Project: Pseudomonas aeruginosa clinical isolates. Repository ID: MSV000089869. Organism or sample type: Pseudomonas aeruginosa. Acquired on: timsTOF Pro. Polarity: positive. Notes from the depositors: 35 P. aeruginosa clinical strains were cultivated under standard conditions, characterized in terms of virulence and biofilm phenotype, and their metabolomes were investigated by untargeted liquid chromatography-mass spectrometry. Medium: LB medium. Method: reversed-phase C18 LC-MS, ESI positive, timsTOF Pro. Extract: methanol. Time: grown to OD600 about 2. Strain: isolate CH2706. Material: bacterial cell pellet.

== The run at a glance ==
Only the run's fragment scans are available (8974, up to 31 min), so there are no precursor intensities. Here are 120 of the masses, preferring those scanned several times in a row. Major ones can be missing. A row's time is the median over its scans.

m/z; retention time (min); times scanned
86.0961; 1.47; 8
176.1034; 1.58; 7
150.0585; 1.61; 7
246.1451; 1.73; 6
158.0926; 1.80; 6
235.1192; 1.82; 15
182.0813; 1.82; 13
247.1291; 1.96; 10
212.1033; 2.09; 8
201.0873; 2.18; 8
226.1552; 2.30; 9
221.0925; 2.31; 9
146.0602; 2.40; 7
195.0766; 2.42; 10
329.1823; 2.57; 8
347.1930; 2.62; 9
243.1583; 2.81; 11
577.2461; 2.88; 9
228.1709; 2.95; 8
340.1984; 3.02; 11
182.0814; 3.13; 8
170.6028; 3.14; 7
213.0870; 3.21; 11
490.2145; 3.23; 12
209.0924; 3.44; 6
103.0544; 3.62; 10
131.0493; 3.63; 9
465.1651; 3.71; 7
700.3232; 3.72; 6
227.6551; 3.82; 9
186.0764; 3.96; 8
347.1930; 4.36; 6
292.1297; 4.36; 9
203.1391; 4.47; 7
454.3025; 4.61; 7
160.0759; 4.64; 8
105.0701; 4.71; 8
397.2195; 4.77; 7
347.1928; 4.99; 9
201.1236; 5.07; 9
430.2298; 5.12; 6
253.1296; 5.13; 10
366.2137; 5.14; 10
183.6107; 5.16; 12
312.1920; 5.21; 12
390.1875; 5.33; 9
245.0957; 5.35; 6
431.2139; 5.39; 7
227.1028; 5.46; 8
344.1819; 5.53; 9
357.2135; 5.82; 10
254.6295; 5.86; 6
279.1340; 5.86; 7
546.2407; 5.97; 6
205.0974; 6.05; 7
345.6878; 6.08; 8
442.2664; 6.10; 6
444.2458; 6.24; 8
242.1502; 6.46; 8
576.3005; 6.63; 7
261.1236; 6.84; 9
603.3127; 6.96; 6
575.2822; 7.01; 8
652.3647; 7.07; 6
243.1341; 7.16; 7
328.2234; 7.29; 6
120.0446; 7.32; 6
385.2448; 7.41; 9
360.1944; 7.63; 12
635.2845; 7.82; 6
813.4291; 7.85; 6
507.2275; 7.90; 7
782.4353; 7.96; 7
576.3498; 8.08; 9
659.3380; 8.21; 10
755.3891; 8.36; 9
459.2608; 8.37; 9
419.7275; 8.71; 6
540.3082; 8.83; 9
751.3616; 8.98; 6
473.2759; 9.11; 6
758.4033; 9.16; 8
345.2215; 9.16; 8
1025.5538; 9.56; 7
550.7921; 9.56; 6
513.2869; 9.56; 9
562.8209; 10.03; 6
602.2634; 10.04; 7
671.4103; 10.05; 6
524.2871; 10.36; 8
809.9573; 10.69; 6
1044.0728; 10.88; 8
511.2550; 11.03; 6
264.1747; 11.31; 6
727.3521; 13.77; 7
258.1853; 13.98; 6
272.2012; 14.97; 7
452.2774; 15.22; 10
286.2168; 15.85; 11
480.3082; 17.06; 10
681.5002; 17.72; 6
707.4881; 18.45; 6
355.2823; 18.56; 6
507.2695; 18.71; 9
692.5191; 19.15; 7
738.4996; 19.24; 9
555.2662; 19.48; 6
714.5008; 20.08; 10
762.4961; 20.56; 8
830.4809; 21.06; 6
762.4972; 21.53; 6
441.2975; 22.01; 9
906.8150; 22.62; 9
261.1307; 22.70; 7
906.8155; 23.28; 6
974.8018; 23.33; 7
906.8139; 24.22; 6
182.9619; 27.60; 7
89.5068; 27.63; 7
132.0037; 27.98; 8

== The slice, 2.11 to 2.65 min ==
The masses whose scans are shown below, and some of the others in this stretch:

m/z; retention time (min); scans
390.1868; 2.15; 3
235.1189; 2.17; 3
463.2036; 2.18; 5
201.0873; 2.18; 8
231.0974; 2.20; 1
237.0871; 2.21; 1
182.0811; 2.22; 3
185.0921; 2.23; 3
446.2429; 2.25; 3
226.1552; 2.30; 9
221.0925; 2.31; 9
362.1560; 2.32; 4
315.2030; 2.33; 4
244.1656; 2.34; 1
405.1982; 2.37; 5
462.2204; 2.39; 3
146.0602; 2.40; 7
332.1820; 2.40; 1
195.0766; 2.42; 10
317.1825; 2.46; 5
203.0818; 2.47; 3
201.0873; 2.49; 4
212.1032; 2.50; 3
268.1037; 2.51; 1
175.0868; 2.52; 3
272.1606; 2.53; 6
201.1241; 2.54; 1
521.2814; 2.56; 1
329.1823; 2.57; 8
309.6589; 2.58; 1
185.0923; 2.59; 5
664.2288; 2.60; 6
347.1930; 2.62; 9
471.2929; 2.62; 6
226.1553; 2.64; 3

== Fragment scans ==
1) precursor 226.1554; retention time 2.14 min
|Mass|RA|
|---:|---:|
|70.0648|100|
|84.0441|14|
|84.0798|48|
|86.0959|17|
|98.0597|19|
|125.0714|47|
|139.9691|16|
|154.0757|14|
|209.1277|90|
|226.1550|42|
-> Ion formula C11H20N3O2+; adduct and structure open. A better scan would help confirm this. (p = 0.92).
Peak assignments: 70.0648 C4H8N+ (C7H12N2O2 lost) | 84.0441 C4H6NO+ (C7H14N2O lost) | 86.0959 C5H12N+ (C6H8N2O2 lost) | 98.0597 C5H8NO+ (C6H12N2O lost) | 125.0714 C6H9N2O+ (C5H11NO lost) | 209.1277 C11H17N2O2+ (NH3 lost) | 226.1550 C11H20N3O2+ precursor

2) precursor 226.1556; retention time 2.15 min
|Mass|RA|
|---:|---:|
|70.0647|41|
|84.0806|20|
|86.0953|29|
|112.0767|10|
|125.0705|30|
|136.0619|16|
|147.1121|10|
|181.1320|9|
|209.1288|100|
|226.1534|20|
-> Ion formula probably C11H20N3O2+. (p = 0.59).
Peak assignments: 70.0647 C4H8N+ (C7H12N2O2 lost) | 84.0806 C5H10N+ (C6H10N2O2 lost) | 112.0767 C6H10NO+ (C5H10N2O lost) | 125.0705 C6H9N2O+ (C5H11NO lost) | 147.1121 C6H15N2O2+ (C5H5N lost) | 209.1288 C11H17N2O2+ (NH3 lost) | 226.1534 C11H20N3O2+ precursor

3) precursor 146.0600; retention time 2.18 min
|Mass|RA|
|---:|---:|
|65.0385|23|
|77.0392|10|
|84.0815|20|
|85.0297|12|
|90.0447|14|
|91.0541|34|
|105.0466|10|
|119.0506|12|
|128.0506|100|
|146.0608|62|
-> Ion formula C9H8NO+; adduct and structure open. A better scan would help confirm this. (p = 0.98).
Peak assignments: 65.0385 C5H5+ (C4H3NO lost) | 77.0392 C6H5+ (C3H3NO lost) | 91.0541 C7H7+ (C2HNO lost) | 128.0506 C9H6N+ (H2O lost) | 146.0608 C9H8NO+ precursor

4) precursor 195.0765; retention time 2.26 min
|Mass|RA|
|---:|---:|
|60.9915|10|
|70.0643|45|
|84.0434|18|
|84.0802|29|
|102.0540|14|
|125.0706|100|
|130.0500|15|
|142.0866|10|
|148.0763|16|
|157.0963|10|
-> Ion formula probably C9H11N2O3+. (p = 0.85).
Peak assignments: 60.9915 CHO3+ (C8H10N2 lost) | 70.0643 C4H8N+ (C5H3NO3 lost) | 125.0706 C6H9N2O+ (C3H2O2 lost) | 130.0500 C5H8NO3+ (C4H3N lost)

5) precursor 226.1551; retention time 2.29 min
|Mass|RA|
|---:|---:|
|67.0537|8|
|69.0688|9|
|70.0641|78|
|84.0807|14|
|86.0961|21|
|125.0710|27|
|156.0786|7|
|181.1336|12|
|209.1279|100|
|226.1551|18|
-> C11H20N3O2+; most likely C11H19N3O2 as [M+H]+. No structure assigned. (p = 0.84).
Peak assignments: 67.0537 C5H7+ (C6H13N3O2 lost) | 84.0807 C5H10N+ (C6H10N2O2 lost) | 86.0961 C5H12N+ (C6H8N2O2 lost) | 125.0710 C6H9N2O+ (C5H11NO lost) | 181.1336 C10H17N2O+ (CH3NO lost) | 209.1279 C11H17N2O2+ (NH3 lost) | 226.1551 C11H20N3O2+ precursor

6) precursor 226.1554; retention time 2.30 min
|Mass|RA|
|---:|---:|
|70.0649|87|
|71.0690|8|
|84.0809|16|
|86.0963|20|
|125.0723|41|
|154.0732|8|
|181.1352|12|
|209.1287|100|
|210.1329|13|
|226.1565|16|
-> C11H20N3O2+; most likely C11H19N3O2 as [M+H]+. No structure assigned. (p = 0.78). Class: Carboxylic acids and derivatives.
Peak assignments: 70.0649 C4H8N+ (C7H12N2O2 lost) | 84.0809 C5H10N+ (C6H10N2O2 lost) | 86.0963 C5H12N+ (C6H8N2O2 lost) | 209.1287 C11H17N2O2+ (NH3 lost) | 226.1565 C11H20N3O2+ precursor

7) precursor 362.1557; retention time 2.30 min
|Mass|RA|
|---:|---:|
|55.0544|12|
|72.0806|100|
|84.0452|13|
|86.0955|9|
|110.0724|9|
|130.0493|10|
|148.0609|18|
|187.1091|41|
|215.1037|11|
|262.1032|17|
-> Tentatively Val-Asp-Glu, CC(C)C(N)C(=O)NC(CC(=O)O)C(=O)NC(CCC(=O)O)C(=O)O or a related isomer (C14H23N3O8, [M+H]+). (p = 0.52).
Peak assignments: 55.0544 C4H7+ | 72.0806 C4H10N+ | 84.0452 C4H6NO+ | 130.0493 C5H8NO3+ | 148.0609 C5H10NO4+ | 215.1037 C9H15N2O4+ (C5H9NO4 lost) | 262.1032 C9H16N3O6+ (C5H8O2 lost)
Chance of each structure for C14H23N3O8 [M+H]+: Val-Asp-Glu, CC(C)C(N)C(=O)NC(CC(=O)O)C(=O)NC(CCC(=O)O)C(=O)O: 39% | none of these: 61%

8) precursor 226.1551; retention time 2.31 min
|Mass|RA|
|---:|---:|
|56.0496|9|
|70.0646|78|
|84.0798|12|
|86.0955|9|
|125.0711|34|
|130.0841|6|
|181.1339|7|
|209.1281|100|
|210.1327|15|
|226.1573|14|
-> C11H20N3O2+; most likely C11H19N3O2 as [M+H]+. No structure assigned. (p = 0.78).
Peak assignments: 56.0496 C3H6N+ (C8H14N2O2 lost) | 70.0646 C4H8N+ (C7H12N2O2 lost) | 86.0955 C5H12N+ (C6H8N2O2 lost) | 125.0711 C6H9N2O+ (C5H11NO lost) | 181.1339 C10H17N2O+ (CH3NO lost) | 209.1281 C11H17N2O2+ (NH3 lost) | 226.1573 C11H20N3O2+ precursor

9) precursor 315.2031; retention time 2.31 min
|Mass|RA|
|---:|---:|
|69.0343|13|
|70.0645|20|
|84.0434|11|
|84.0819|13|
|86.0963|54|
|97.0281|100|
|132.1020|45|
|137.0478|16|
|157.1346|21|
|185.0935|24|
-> Tentatively alanylprolyllysine, CC(N)C(=O)N1CCCC1C(=O)NC(CCCCN)C(=O)O or a related isomer (C14H26N4O4, [M+H]+). A better scan would help confirm this. (p = 0.54).
Peak assignments: 69.0343 C4H5O+ | 70.0645 C4H8N+ | 86.0963 C5H12N+ | 97.0281 C5H5O2+ | 132.1020 C6H14NO2+ (C8H13N3O2 lost) | 137.0478 C7H7NO2+• | 157.1346 C8H17N2O+ (C6H10N2O3 lost)
Chance of each structure for C14H26N4O4 [M+H]+: prolylalanyllysine, CC(NC(=O)C1CCCN1)C(=O)NC(CCCCN)C(=O)O: 11% | alanylprolyllysine, CC(N)C(=O)N1CCCC1C(=O)NC(CCCCN)C(=O)O: 11% | Pro-Lys-Ala, CC(NC(=O)C(CCCCN)NC(=O)C1CCCN1)C(=O)O: 10% | Lys-Pro-Ala, CC(NC(=O)C1CCCN1C(=O)C(N)CCCCN)C(=O)O: 4% | none of these: 64%

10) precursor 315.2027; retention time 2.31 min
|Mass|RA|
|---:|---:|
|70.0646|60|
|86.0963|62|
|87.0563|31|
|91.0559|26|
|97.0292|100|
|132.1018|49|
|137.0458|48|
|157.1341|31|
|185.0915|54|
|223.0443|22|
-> Ion formula probably C14H27N4O4+. (p = 0.50).
Peak assignments: 70.0646 C4H8N+ | 86.0963 C5H12N+ | 87.0563 C3H7N2O+ | 97.0292 C5H5O2+ | 132.1018 C6H14NO2+ (C8H13N3O2 lost) | 137.0458 C5H5N4O+ | 157.1341 C8H17N2O+ (C6H10N2O3 lost) | 185.0915 C8H13N2O3+ (C6H14N2O lost)

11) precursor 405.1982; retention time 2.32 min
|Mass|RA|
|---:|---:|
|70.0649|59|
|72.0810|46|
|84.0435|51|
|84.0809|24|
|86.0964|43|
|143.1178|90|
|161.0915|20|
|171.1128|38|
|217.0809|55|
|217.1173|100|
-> C16H29N4O8+; most likely C16H28N4O8 as [M+H]+. No structure assigned. (p = 0.94).
Peak assignments: 70.0649 C4H8N+ | 72.0810 C4H10N+ | 84.0809 C5H10N+ | 86.0964 C5H12N+ | 143.1178 C7H15N2O+ | 161.0915 C6H13N2O3+ | 171.1128 C8H15N2O2+

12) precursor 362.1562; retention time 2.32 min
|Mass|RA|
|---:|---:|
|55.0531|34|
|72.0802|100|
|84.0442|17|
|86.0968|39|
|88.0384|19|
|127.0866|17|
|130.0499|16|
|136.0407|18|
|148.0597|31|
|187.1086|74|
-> Tentatively Asp-Val-Glu, CC(C)C(NC(=O)C(N)CC(=O)O)C(=O)NC(CCC(=O)O)C(=O)O or a related isomer (C14H23N3O8, [M+H]+). (p = 0.52). Class: Polypeptides.
Peak assignments: 72.0802 C4H10N+ | 84.0442 C4H6NO+ | 86.0968 C5H12N+ | 88.0384 C3H6NO2+ | 127.0866 C6H11N2O+ | 130.0499 C5H8NO3+ | 148.0597 C5H10NO4+ | 187.1086 C8H15N2O3+ (C6H9NO5 lost)
Chance of each structure for C14H23N3O8 [M+H]+: Asp-Val-Glu, CC(C)C(NC(=O)C(N)CC(=O)O)C(=O)NC(CCC(=O)O)C(=O)O: 42% | Val-Asp-Glu, CC(C)C(N)C(=O)NC(CC(=O)O)C(=O)NC(CCC(=O)O)C(=O)O: 7% | none of these: 51%

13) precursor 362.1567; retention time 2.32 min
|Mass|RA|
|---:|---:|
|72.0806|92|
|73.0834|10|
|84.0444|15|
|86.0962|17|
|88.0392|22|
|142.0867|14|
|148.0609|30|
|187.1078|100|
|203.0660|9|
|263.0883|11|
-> Tentatively Asp-Val-Glu, CC(C)C(NC(=O)C(N)CC(=O)O)C(=O)NC(CCC(=O)O)C(=O)O or a related isomer (C14H23N3O8, [M+H]+). (p = 0.52). Class: Polypeptides.
Peak assignments: 72.0806 C4H10N+ | 84.0444 C4H6NO+ | 86.0962 C5H12N+ | 88.0392 C3H6NO2+ | 142.0867 C7H12NO2+ | 148.0609 C5H10NO4+ | 187.1078 C8H15N2O3+ (C6H9NO5 lost) | 203.0660 C7H11N2O5+ (C7H13NO3 lost) | 263.0883 C9H15N2O7+ (C5H9NO lost)
Chance of each structure for C14H23N3O8 [M+H]+: Asp-Val-Glu, CC(C)C(NC(=O)C(N)CC(=O)O)C(=O)NC(CCC(=O)O)C(=O)O: 42% | Val-Asp-Glu, CC(C)C(N)C(=O)NC(CC(=O)O)C(=O)NC(CCC(=O)O)C(=O)O: 7% | none of these: 51%

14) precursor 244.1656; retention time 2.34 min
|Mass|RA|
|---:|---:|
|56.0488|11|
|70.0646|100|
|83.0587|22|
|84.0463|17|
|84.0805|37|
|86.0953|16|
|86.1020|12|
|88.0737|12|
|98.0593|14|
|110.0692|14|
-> Ion formula probably C11H22N3O3+. (p = 0.58).
Peak assignments: 56.0488 C3H6N+ (C8H16N2O3 lost) | 70.0646 C4H8N+ (C7H14N2O3 lost) | 84.0805 C5H10N+ (C6H12N2O3 lost) | 98.0593 C5H8NO+ (C6H14N2O2 lost)
Chance of each structure for C11H21N3O3 [M+H]+: prolyllysine, NCCCCC(NC(=O)C1CCCN1)C(=O)O: 38% | none of these: 62%

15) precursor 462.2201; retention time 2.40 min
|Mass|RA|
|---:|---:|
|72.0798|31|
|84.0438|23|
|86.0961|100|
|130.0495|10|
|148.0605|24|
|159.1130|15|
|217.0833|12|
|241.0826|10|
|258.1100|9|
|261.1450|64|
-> C18H32N5O9+; most likely C18H31N5O9 as [M+H]+. No structure assigned. A better scan would help confirm this. (p = 0.91).
Peak assignments: 84.0438 C4H6NO+ | 86.0961 C5H12N+ | 130.0495 C5H8NO3+ | 148.0605 C5H10NO4+ | 159.1130 C7H15N2O2+ | 241.0826 C10H13N2O5+ | 261.1450 C11H21N2O5+
Chance of each structure for C18H31N5O9 [M+H]+: CC(C)C(NC(=O)C(N)CO)C(=O)NC(CCC(=O)O)C(=O)NC(CCC(N)=O)C(=O)O (in silico): 11% | none of these: 89%

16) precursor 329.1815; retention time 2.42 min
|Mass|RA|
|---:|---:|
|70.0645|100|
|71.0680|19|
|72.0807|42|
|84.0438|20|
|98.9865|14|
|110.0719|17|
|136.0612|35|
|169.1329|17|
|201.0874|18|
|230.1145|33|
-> Ion formula probably C14H25N4O5+. A better scan would help confirm this. (p = 0.73).
Peak assignments: 70.0645 C4H8N+ | 72.0807 C4H10N+ | 84.0438 C4H6NO+ | 110.0719 C5H8N3+ | 136.0612 C4H10NO4+ (C10H15N3O lost) | 169.1329 C9H17N2O+ (C5H8N2O4 lost) | 201.0874 C8H13N2O4+ (C6H12N2O lost) | 230.1145 C9H16N3O4+ (C5H9NO lost)
Chance of each structure for C14H24N4O5 [M+H]+: Val-Pro-Asn, CC(C)C(N)C(=O)N1CCCC1C(=O)NC(CC(N)=O)C(=O)O: 37% | none of these: 63%

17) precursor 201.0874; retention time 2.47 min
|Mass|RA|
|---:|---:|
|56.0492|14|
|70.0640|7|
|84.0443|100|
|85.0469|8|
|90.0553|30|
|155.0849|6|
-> Ion formula C8H13N2O4+; adduct and structure open. A better scan would help confirm this. (p = 0.91).
Peak assignments: 56.0492 C3H6N+ (C5H7NO4 lost) | 84.0443 C4H6NO+ (C4H7NO3 lost) | 90.0553 C3H8NO2+ (C5H5NO2 lost)

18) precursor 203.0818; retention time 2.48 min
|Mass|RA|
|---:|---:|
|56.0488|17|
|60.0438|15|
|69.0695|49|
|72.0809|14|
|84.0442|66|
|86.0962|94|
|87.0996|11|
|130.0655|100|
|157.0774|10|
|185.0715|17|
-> C11H11N2O2+; most likely C11H10N2O2 as [M+H]+. No structure assigned. (p = 0.75).
Peak assignments: 56.0488 C3H6N+ (C8H5NO2 lost) | 60.0438 C2H6NO+ (C9H5NO lost) | 84.0442 C4H6NO+ (C7H5NO lost) | 130.0655 C9H8N+ (C2H3NO2 lost) | 185.0715 C11H9N2O+ (H2O lost)
Chance of each structure for C11H10N2O2 [M+H]+: Vasicinone, O=c1c2ccccc2nc2n1CCC2O: 15% | none of these: 85%

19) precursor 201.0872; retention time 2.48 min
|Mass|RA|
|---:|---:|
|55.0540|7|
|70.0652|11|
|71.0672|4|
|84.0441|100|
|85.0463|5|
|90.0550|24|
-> Ion formula C8H13N2O4+; adduct and structure open. A better scan would help confirm this. (p = 0.95).
Peak assignments: 55.0540 C4H7+ (C4H6N2O4 lost) | 70.0652 C4H8N+ (C4H5NO4 lost) | 84.0441 C4H6NO+ (C4H7NO3 lost) | 90.0550 C3H8NO2+ (C5H5NO2 lost)

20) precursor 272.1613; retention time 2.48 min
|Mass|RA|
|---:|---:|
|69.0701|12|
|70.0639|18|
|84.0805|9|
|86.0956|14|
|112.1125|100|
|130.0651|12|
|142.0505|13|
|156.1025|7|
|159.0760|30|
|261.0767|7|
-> Ion formula probably C12H22N3O4+. A better scan would help confirm this. (p = 0.79).
Peak assignments: 69.0701 C5H9+ | 84.0805 C5H10N+ (C7H12N2O4 lost) | 86.0956 C5H12N+ (C7H10N2O4 lost) | 112.1125 C7H14N+ (C5H8N2O4 lost) | 130.0651 C9H8N+ | 142.0505 C6H8NO3+ (C6H14N2O lost) | 156.1025 C8H14NO2+ (C4H8N2O2 lost) | 159.0760 C6H11N2O3+ (C6H11NO lost)

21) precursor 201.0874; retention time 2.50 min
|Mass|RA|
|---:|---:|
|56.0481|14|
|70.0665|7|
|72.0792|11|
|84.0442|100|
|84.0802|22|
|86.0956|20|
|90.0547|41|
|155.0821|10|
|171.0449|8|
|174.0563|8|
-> Ion formula C8H13N2O4+; adduct and structure open. (p = 0.98). Class: Carboxylic acids and derivatives. A better scan would help confirm this.
Peak assignments: 84.0442 C4H6NO+ (C4H7NO3 lost) | 84.0802 C5H10N+ (C3H3NO4 lost) | 86.0956 C5H12N+ (C3HNO4 lost) | 90.0547 C3H8NO2+ (C5H5NO2 lost) | 155.0821 C7H11N2O2+ (CH2O2 lost)
Chance of each structure: 2-[[(2S)-5-oxopyrrolidine-2-carbonyl]amino]propanoic acid, CC(NC(=O)C1CCC(=O)N1)C(=O)O as [M+H]+: 35% | r-glutamyl alanine, CC(NC(=O)C(N)CCC(=O)O)C(=O)O as [M+H-H2O]+: 9% | none of these: 56%

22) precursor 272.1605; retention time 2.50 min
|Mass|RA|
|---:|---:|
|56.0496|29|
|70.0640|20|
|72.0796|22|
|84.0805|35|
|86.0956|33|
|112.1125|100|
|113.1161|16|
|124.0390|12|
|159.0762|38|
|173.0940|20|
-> Ion formula probably C12H22N3O4+. (p = 0.83).
Peak assignments: 56.0496 C3H6N+ | 84.0805 C5H10N+ (C7H12N2O4 lost) | 86.0956 C5H12N+ (C7H10N2O4 lost) | 112.1125 C7H14N+ (C5H8N2O4 lost) | 124.0390 C6H6NO2+ (C6H16N2O2 lost) | 159.0762 C6H11N2O3+ (C6H11NO lost) | 173.0940 C10H11N3+•

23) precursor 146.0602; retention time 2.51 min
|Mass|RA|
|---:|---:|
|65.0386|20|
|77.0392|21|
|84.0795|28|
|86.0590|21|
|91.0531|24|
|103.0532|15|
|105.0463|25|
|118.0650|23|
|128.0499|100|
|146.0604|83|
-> Ion formula C9H8NO+; adduct and structure open. A better scan would help confirm this. (p = 0.98).
Peak assignments: 65.0386 C5H5+ (C4H3NO lost) | 77.0392 C6H5+ (C3H3NO lost) | 118.0650 C8H8N+ (CO lost) | 128.0499 C9H6N+ (H2O lost) | 146.0604 C9H8NO+ precursor

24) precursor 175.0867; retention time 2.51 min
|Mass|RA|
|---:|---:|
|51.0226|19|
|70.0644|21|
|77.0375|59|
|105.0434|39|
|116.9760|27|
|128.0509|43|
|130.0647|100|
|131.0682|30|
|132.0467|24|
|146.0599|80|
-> Ion formula C10H11N2O+; adduct and structure open. A better scan would help confirm this.

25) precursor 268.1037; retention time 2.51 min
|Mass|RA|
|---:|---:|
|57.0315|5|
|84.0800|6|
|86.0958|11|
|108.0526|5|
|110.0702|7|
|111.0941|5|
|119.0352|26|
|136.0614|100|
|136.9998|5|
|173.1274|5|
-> Tentatively Adenosine, Nc1ncnc2c1ncn2C1OC(CO)C(O)C1O or a related isomer (C10H13N5O4, [M+H]+). (p = 0.56).
Peak assignments: 84.0800 C5H10N+ (C5H4N4O4 lost) | 119.0352 C5H3N4+ (C5H11NO4 lost) | 136.0614 C5H6N5+ (C5H8O4 lost)
Chance of each structure for C10H13N5O4 [M+H]+: Adenosine, Nc1ncnc2c1ncn2C1OC(CO)C(O)C1O: 26% | 2-(hydroxymethyl)-5-(2-imino-1H-purin-9-yl)oxolane-3,4-diol, N=c1nc2c(c[nH]1)ncn2C1OC(CO)C(O)C1O: 4% | none of these: 70%

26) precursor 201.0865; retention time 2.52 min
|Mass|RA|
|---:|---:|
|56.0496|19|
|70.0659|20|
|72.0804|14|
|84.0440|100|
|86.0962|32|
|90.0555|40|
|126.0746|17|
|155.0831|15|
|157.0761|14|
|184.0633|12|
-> Ion formula probably C8H13N2O4+. (p = 0.82).
Peak assignments: 56.0496 C3H6N+ (C5H7NO4 lost) | 70.0659 C4H8N+ (C4H5NO4 lost) | 72.0804 C4H10N+ (C4H3NO4 lost) | 84.0440 C4H6NO+ (C4H7NO3 lost) | 86.0962 C5H12N+ (C3HNO4 lost) | 90.0555 C3H8NO2+ (C5H5NO2 lost)
Chance of each structure for C8H12N2O4 [M+H]+: 2-[[(2S)-5-oxopyrrolidine-2-carbonyl]amino]propanoic acid, CC(NC(=O)C1CCC(=O)N1)C(=O)O: 19% | none of these: 81%

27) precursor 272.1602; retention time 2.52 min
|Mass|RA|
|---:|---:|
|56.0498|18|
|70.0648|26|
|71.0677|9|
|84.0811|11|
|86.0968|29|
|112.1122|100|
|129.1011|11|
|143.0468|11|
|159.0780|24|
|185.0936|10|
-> Ion formula probably C12H22N3O4+. (p = 0.82).
Peak assignments: 56.0498 C3H6N+ | 70.0648 C4H8N+ | 84.0811 C5H10N+ (C7H12N2O4 lost) | 86.0968 C5H12N+ (C7H10N2O4 lost) | 112.1122 C7H14N+ (C5H8N2O4 lost)

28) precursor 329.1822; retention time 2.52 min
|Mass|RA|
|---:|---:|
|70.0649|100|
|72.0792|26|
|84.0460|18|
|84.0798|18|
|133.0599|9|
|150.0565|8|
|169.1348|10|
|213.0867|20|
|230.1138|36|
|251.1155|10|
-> Ion formula probably C14H25N4O5+. (p = 0.61).
Peak assignments: 70.0649 C4H8N+ | 213.0867 C9H13N2O4+ (C5H12N2O lost) | 230.1138 C9H16N3O4+ (C5H9NO lost)
Chance of each structure for C14H24N4O5 [M+H]+: CC(C)C(N)C(=O)N1CCCC1C(=O)NCC(=O)NCC(=O)O: 18% | Val-Pro-Asn, CC(C)C(N)C(=O)N1CCCC1C(=O)NC(CC(N)=O)C(=O)O: 15% | Asn-Pro-Val, CC(C)C(NC(=O)C1CCCN1C(=O)C(N)CC(N)=O)C(=O)O: 5% | none of these: 62%

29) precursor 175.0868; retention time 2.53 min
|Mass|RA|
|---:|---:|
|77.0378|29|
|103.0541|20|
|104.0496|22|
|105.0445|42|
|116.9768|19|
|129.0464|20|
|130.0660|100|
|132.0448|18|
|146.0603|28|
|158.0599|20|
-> C10H11N2O+; most likely C10H10N2O as [M+H]+. No structure assigned. (p = 0.87).
Peak assignments: 77.0378 C6H5+ (C4H6N2O lost) | 103.0541 C8H7+ (C2H4N2O lost) | 104.0496 C7H6N+ (C3H5NO lost) | 105.0445 C6H5N2+ (C4H6O lost) | 130.0660 C9H8N+ (CH3NO lost) | 132.0448 C8H6NO+ (C2H5N lost) | 146.0603 C9H8NO+ (CH3N lost) | 158.0599 C10H8NO+ (NH3 lost)

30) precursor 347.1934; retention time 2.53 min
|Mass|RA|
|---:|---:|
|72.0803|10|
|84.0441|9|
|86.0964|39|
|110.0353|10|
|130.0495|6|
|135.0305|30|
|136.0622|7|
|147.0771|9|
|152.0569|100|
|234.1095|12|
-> C14H27N4O6+; most likely C14H26N4O6 as [M+H]+. No structure assigned.

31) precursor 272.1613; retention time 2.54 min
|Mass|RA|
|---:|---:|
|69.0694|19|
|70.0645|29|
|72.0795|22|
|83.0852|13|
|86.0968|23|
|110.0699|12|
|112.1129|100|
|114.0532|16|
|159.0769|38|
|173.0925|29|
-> Ion formula C12H22N3O4+; adduct and structure open. A better scan would help confirm this. (p = 0.96).
Peak assignments: 69.0694 C5H9+ | 70.0645 C4H8N+ | 83.0852 C6H11+ (C6H11N3O4 lost) | 86.0968 C5H12N+ (C7H10N2O4 lost) | 112.1129 C7H14N+ (C5H8N2O4 lost) | 159.0769 C6H11N2O3+ (C6H11NO lost) | 173.0925 C7H13N2O3+ (C5H9NO lost)
Chance of each structure for C12H21N3O4 [M+H]+: Val-Pro-Gly, CC(C)C(N)C(=O)N1CCCC1C(=O)NCC(=O)O: 13% | none of these: 87%

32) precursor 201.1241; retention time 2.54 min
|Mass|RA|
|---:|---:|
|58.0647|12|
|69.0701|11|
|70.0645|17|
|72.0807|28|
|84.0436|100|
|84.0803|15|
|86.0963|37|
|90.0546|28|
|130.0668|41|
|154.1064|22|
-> C9H17N2O3+; most likely C9H16N2O3 as [M+H]+. No structure assigned. A better scan would help confirm this. (p = 0.76).
Peak assignments: 58.0647 C3H8N+ (C6H9NO3 lost) | 69.0701 C5H9+ (C4H8N2O3 lost) | 70.0645 C4H8N+ (C5H9NO3 lost) | 72.0807 C4H10N+ (C5H7NO3 lost) | 84.0436 C4H6NO+ (C5H11NO2 lost) | 84.0803 C5H10N+ (C4H7NO3 lost) | 86.0963 C5H12N+ (C4H5NO3 lost) | 90.0546 C3H8NO2+ (C6H9NO lost)

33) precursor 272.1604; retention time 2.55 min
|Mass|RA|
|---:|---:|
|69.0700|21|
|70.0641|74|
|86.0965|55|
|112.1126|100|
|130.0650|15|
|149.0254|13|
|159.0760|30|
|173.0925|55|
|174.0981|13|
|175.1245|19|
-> C12H22N3O4+; most likely C12H21N3O4 as [M+H]+. No structure assigned. (p = 0.74).
Peak assignments: 69.0700 C5H9+ | 86.0965 C5H12N+ (C7H10N2O4 lost) | 112.1126 C7H14N+ (C5H8N2O4 lost) | 130.0650 C9H8N+ | 159.0760 C6H11N2O3+ (C6H11NO lost) | 173.0925 C7H13N2O3+ (C5H9NO lost)
Chance of each structure for C12H21N3O4 [M+H]+: Val-Pro-Gly, CC(C)C(N)C(=O)N1CCCC1C(=O)NCC(=O)O: 21% | none of these: 79%

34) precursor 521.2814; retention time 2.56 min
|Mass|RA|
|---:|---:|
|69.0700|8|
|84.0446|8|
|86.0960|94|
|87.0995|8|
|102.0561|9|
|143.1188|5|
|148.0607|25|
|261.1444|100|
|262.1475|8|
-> Ion formula C22H41N4O10+; adduct and structure open. (p = 0.91).
Peak assignments: 69.0700 C5H9+ | 84.0446 C4H6NO+ | 86.0960 C5H12N+ | 143.1188 C7H15N2O+ | 148.0607 C5H10NO4+ | 261.1444 C11H21N2O5+

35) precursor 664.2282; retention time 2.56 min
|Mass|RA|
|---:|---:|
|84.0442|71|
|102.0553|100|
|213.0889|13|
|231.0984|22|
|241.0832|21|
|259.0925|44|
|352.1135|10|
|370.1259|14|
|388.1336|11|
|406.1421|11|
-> C25H38N5O16+; most likely C25H37N5O16 as [M+H]+. No structure assigned. (p = 0.91).
Peak assignments: 84.0442 C4H6NO+ | 102.0553 C4H8NO2+ | 231.0984 C9H15N2O5+ | 259.0925 C10H15N2O6+ | 352.1135 C15H18N3O7+ | 370.1259 C15H20N3O8+ | 406.1421 C10H24N5O12+
Chance of each structure for C25H37N5O16 [M+H]+: NC(CCC(=O)O)C(=O)NC(CCC(=O)O)C(=O)NC(CCC(=O)O)C(=O)NC(CCC(=O)O)C(=O)NC(CCC(=O)O)C(=O)O (in silico): 12% | none of these: 88%

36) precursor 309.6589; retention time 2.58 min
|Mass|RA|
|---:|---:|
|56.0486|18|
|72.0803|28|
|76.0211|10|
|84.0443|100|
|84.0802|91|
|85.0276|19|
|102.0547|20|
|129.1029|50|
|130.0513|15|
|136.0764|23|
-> Small ions: 102.0547 C4H8NO2+, 84.0443 C4H6NO+, 72.0803 C4H10N+. Possible markers: 84.0443 (glutamate or glutamine fragment). No confident formula. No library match.

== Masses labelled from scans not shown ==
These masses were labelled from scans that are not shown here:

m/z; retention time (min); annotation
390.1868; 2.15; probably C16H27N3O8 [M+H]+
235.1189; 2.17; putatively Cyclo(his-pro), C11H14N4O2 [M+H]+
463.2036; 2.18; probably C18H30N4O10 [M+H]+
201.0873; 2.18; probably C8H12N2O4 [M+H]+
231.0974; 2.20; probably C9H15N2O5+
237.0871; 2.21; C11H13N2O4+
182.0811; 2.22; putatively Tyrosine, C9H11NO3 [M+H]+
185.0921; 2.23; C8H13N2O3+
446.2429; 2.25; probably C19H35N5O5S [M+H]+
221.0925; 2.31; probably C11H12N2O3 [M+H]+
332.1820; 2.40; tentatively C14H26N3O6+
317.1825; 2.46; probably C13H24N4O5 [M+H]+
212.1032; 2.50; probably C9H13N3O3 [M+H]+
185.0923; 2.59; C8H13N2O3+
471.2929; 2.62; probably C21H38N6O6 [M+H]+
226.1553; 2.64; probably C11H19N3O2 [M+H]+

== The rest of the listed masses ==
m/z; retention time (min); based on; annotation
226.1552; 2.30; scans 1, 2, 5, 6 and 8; probably C11H19N3O2 [M+H]+
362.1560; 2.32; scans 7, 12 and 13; tentatively Val-Asp-Glu or an isomer, C14H23N3O8 [M+H]+
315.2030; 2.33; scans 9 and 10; tentatively alanylprolyllysine or an isomer, C14H26N4O4 [M+H]+
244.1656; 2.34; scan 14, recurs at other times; tentatively C11H22N3O3+ (perhaps background, or a peak's tail)
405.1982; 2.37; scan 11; probably C16H28N4O8 [M+H]+
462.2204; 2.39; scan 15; probably C18H31N5O9 [M+H]+
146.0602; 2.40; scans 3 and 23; probably C9H8NO+
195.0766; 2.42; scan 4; tentatively C9H11N2O3+
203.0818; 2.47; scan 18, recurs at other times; probably C11H10N2O2 [M+H]+ (perhaps background, or a peak's tail)
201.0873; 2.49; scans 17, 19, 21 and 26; probably C8H13N2O4+
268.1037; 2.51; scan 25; tentatively Adenosine or an isomer, C10H13N5O4 [M+H]+
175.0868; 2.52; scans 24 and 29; probably C10H10N2O [M+H]+
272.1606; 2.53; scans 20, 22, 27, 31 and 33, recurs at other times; probably C12H21N3O4 [M+H]+ (perhaps background, or a peak's tail)
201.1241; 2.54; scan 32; probably C9H16N2O3 [M+H]+
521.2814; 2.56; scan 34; C22H41N4O10+
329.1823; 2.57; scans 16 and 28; tentatively C14H25N4O5+
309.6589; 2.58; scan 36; unknown
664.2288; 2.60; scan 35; probably C25H37N5O16 [M+H]+
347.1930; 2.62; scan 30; probably C14H26N4O6 [M+H]+